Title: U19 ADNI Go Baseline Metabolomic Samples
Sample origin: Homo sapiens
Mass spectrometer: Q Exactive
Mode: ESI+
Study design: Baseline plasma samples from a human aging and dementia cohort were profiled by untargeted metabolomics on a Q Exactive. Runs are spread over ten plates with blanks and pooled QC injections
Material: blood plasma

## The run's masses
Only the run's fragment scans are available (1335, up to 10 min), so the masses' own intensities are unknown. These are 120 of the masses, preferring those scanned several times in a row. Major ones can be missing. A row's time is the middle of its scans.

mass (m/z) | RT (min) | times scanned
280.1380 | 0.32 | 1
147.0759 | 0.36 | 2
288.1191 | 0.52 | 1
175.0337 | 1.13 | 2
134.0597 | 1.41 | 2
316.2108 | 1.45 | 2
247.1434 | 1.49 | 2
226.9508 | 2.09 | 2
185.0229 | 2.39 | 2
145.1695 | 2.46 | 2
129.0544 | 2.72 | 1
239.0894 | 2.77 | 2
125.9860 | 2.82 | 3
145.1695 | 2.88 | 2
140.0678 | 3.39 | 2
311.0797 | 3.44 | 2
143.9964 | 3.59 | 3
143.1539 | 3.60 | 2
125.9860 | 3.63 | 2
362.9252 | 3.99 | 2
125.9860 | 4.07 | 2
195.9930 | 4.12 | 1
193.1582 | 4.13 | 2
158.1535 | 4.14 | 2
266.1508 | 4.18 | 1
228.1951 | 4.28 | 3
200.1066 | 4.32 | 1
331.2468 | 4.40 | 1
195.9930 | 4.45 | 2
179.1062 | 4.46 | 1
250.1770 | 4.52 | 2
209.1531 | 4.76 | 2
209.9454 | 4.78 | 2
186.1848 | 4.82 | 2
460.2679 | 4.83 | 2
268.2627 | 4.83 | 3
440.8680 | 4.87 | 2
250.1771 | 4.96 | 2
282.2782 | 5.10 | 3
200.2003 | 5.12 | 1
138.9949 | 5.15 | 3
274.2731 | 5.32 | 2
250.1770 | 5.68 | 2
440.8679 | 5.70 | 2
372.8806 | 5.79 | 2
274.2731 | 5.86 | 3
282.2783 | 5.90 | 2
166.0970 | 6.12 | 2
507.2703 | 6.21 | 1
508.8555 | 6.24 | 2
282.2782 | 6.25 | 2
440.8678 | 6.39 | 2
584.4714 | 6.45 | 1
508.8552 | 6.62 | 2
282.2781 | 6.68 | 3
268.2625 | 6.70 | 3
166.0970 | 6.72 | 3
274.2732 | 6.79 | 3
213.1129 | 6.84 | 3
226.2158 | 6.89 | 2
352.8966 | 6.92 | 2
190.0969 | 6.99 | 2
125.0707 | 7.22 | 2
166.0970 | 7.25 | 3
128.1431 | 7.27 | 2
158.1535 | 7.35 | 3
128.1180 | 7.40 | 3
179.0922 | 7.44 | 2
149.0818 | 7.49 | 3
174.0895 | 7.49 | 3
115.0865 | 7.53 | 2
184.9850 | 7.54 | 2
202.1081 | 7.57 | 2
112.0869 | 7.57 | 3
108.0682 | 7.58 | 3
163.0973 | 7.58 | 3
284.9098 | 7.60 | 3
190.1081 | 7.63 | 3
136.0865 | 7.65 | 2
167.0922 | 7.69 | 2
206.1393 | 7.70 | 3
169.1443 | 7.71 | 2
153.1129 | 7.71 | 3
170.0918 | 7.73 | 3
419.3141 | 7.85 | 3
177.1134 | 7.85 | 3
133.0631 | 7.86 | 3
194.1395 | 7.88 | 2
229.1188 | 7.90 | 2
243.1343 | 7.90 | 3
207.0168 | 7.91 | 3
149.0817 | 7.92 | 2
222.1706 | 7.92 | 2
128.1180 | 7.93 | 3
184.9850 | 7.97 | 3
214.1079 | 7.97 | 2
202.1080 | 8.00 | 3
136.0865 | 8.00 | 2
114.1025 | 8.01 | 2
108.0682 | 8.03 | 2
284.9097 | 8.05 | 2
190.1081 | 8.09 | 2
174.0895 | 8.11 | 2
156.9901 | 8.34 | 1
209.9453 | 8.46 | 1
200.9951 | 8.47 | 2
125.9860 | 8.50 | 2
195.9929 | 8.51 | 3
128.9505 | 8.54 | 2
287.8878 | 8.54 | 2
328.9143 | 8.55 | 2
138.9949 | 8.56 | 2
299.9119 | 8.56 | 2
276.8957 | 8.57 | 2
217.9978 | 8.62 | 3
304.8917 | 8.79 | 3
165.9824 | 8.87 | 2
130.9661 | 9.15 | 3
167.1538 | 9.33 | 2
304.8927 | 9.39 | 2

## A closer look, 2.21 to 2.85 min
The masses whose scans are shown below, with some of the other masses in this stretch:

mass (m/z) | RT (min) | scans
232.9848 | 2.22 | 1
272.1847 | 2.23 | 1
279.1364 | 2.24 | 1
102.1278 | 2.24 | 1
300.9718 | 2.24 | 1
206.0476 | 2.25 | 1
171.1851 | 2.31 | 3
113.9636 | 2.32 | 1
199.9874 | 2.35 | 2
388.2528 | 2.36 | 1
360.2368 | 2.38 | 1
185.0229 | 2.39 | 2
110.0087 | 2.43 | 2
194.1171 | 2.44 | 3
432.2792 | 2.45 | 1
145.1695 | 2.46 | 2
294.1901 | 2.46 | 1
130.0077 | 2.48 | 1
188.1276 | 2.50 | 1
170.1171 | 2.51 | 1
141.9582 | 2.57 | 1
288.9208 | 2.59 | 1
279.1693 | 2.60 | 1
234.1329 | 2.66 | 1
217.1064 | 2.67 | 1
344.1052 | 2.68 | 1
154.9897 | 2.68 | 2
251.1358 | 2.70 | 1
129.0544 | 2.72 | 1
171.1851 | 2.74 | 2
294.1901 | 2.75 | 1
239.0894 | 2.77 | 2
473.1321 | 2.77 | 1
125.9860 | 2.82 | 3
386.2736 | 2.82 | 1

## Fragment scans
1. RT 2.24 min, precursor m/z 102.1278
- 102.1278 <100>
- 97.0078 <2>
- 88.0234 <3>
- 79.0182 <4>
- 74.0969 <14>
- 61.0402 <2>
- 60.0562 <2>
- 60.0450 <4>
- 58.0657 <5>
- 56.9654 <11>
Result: Tentatively Triethylamine, CCN(CC)CC (C6H15N, [M+H]+).

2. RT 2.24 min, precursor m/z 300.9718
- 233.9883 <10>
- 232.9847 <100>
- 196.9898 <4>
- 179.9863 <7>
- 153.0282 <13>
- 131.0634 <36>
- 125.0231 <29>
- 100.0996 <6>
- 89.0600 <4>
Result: Reads as inorganic or metal-containing ion. This scan alone may not settle the call. Estimated probability 0.78.

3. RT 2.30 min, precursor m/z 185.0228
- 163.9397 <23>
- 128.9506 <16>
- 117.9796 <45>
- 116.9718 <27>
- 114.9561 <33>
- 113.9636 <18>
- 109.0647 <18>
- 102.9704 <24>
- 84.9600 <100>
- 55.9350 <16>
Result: Reads as inorganic or metal-containing ion. Estimated probability 0.80.

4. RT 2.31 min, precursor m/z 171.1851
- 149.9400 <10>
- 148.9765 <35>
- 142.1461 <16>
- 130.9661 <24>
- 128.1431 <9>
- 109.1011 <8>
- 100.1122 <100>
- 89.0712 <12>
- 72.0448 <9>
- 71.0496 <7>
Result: Likely formula C10H22N2 ([M+H]+, ion C10H23N2+). Estimated probability 0.86.
Peak assignments: 100.1122: C6H14N+ (loss of C4H9N) | 128.1431: C8H18N+ (loss of C2H5N)
Structure candidates for C10H22N2 [M+H]+, most likely first: N,N,N',N'-tetraethylethene-1,2-diamine, CCN(C=CN(CC)CC)CC: 17% | other: 83%

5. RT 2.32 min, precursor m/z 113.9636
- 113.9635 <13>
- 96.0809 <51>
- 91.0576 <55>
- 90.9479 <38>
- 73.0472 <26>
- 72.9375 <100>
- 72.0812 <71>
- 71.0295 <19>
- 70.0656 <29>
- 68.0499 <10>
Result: Likely iron adduct ion: FeC2H4NO+. This scan alone may not settle the call. Estimated probability 0.95.

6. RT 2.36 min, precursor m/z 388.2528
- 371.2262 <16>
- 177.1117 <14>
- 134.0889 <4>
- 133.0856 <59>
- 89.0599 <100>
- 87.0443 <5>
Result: Likely Octaethylene glycol, OCCOCCOCCOCCOCCOCCOCCOCCO (C16H34O9, [M+NH4]+). Estimated probability 0.90.
Peak assignments: 87.0443: C4H7O2+ | 89.0599: C4H9O2+ | 133.0856: C6H13O3+ | 177.1117: C8H17O4+ | 371.2262: C16H35O9+ (loss of NH3)
Structure candidates for C16H34O9 [M+NH4]+, most likely first: Octaethylene glycol, OCCOCCOCCOCCOCCOCCOCCOCCO: 90% | other: 10%

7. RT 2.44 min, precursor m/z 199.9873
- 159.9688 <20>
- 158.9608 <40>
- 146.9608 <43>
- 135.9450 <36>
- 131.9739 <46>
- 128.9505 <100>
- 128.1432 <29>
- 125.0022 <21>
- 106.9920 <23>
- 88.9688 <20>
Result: Reads as inorganic or metal-containing ion. Estimated probability 0.80.

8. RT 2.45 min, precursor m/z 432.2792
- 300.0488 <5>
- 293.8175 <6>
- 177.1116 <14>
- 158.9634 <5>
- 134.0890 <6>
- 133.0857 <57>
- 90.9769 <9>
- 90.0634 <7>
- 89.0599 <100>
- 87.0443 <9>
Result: Likely Nonaethylene glycol, OCCOCCOCCOCCOCCOCCOCCOCCOCCO (C18H38O10, [M+NH4]+). This scan alone may not settle the call. Estimated probability 0.72.
Peak assignments: 87.0443: C4H7O2+ | 89.0599: C4H9O2+ | 133.0857: C6H13O3+ | 177.1116: C8H17O4+
Structure candidates for C18H38O10 [M+NH4]+, most likely first: Nonaethylene glycol, OCCOCCOCCOCCOCCOCCOCCOCCOCCO: 72% | other: 28%

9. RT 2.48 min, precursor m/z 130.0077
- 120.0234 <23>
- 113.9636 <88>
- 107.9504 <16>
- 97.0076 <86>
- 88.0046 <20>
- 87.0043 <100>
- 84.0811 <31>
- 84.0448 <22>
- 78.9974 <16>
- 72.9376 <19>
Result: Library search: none. No confident formula.

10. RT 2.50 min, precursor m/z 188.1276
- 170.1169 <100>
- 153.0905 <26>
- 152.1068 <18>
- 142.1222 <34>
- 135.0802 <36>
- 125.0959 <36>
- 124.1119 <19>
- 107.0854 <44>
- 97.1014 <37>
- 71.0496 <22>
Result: Tentatively 9-amino-9-oxononanoic acid, NC(=O)CCCCCCCC(=O)O (C9H17NO3, [M+H]+). Estimated probability 0.50. Class: Fatty Acyls.
Peak assignments: 71.0496: C4H7O+ | 97.1014: C7H13+ (loss of C2H5NO3) | 107.0854: C8H11+ | 124.1119: C8H14N+ (loss of CH2O2 + H2O) | 125.0959: C8H13O+ (loss of CH5NO2) | 135.0802: C9H11O+ (loss of 2 H2O + NH3) | 142.1222: C8H16NO+ (loss of CH2O2) | 152.1068: C9H14NO+ (loss of 2 H2O) | 153.0905: C9H13O2+ (loss of H2O + NH3) | 170.1169: C9H16NO2+ (loss of H2O)
Structure candidates for C9H17NO3 [M+H]+, most likely first: 9-amino-9-oxononanoic acid, NC(=O)CCCCCCCC(=O)O: 50% | 8-amino-7-oxononanoic acid, CC(N)C(=O)CCCCCC(=O)O: 7% | 8-amino-2-methyl-8-oxooctanoic acid, CC(CCCCCC(N)=O)C(=O)O: 5% | other: 38%

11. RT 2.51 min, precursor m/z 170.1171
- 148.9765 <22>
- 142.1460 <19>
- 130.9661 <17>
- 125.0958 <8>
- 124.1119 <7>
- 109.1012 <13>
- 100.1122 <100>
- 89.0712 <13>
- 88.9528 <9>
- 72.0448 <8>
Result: Likely formula C9H15NO2 ([M+H]+, ion C9H16NO2+). Estimated probability 0.81.
Peak assignments: 72.0448: C3H6NO+ (loss of C6H10O) | 100.1122: C6H14N+ (loss of C3H2O2) | 109.1012: C8H13+ (loss of CH3NO2) | 124.1119: C8H14N+ (loss of CH2O2) | 125.0958: C8H13O+ (loss of CH3NO)

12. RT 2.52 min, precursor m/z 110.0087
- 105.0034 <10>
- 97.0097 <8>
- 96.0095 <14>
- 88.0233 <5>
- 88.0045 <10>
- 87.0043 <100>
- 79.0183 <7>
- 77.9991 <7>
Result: Likely magnesium adduct ion: MgC3H4NO2+. Estimated probability 0.94.

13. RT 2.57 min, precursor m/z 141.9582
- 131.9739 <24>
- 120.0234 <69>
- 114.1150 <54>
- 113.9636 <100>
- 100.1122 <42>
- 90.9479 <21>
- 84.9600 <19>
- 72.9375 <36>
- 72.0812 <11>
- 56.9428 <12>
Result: Reads as inorganic or metal-containing ion. Estimated probability 0.80.

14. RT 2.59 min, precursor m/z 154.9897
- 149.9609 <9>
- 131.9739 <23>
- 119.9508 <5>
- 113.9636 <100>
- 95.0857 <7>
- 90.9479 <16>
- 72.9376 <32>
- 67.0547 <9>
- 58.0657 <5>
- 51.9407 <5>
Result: Reads as inorganic or metal-containing ion. Estimated probability 0.80.

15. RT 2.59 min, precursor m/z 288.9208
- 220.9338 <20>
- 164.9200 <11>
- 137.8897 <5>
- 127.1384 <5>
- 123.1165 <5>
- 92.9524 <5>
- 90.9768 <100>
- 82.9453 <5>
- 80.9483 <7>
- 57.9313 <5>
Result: Reads as inorganic or metal-containing ion. Estimated probability 0.80.

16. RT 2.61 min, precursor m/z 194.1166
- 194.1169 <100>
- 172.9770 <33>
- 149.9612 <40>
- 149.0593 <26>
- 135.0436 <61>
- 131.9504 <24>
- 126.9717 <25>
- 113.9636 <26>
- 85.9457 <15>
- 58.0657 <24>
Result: Best ion formula, uncertain: C11H16NO2+. This scan alone may not settle the call. Much of the strong signal is not assigned to this ion.

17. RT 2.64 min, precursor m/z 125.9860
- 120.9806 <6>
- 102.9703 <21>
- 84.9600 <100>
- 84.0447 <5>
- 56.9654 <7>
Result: Likely calcium adduct ion: CaC3H4NO2+. Estimated probability 0.65.

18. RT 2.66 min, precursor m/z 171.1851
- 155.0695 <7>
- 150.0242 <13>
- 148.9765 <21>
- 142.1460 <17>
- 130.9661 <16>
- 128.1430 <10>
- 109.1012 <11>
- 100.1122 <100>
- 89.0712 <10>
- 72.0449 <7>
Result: Likely formula C10H22N2 ([M+H]+, ion C10H23N2+). Estimated probability 0.85.
Peak assignments: 100.1122: C6H14N+ (loss of C4H9N) | 128.1430: C8H18N+ (loss of C2H5N)
Structure candidates for C10H22N2 [M+H]+, most likely first: N,N,N',N'-tetraethylethene-1,2-diamine, CCN(C=CN(CC)CC)CC: 17% | other: 83%

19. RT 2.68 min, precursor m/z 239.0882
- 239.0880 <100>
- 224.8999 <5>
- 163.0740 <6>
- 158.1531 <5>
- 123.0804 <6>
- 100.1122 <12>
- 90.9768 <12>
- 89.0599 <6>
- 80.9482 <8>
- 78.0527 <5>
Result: The ion is C10H16NaO5+. This ion alone may not settle the call.

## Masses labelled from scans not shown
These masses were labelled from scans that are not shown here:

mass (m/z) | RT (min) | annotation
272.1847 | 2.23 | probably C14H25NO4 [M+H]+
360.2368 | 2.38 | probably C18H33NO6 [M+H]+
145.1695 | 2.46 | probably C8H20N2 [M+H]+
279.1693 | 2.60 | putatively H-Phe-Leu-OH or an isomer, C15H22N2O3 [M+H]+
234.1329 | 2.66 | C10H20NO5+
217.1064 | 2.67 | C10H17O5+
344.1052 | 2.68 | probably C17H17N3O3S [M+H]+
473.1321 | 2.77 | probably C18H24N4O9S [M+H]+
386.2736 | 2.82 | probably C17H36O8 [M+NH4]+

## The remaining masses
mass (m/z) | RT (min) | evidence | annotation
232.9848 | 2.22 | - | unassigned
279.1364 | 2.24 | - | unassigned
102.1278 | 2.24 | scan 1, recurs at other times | tentatively Triethylamine, C6H15N [M+H]+, usually a lab contaminant (perhaps background, or a peak's tail)
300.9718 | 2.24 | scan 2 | probably an inorganic or metal-containing ion
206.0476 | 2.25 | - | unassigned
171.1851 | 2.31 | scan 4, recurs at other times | probably C10H22N2 [M+H]+ (perhaps background, or a peak's tail)
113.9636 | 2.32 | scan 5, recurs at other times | probably an iron adduct ion (perhaps background, or a peak's tail)
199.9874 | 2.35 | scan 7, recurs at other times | probably an inorganic or metal-containing ion (perhaps background, or a peak's tail)
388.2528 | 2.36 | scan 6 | likely Octaethylene glycol, C16H34O9 [M+NH4]+, usually a lab contaminant
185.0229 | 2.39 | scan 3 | probably an inorganic or metal-containing ion
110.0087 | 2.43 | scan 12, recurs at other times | probably a magnesium adduct ion (perhaps background, or a peak's tail)
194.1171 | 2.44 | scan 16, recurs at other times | tentatively C11H16NO2+ (the spectrum may be mixed) (perhaps background, or a peak's tail)
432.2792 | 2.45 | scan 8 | likely Nonaethylene glycol, C18H38O10 [M+NH4]+, usually a lab contaminant
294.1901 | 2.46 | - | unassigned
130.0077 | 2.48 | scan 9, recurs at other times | unassigned (perhaps background, or a peak's tail)
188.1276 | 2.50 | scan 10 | tentatively 9-amino-9-oxononanoic acid, C9H17NO3 [M+H]+
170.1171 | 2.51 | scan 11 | probably C9H15NO2 [M+H]+
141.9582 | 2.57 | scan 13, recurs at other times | probably an inorganic or metal-containing ion (perhaps background, or a peak's tail)
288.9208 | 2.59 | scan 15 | probably an inorganic or metal-containing ion
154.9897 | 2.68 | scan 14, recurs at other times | probably an inorganic or metal-containing ion (perhaps background, or a peak's tail)
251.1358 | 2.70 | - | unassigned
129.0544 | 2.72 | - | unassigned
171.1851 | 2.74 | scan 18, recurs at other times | probably C10H22N2 [M+H]+ (perhaps background, or a peak's tail)
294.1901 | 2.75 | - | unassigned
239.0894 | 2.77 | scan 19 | probably C10H16NaO5+
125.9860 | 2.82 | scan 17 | probably a calcium adduct ion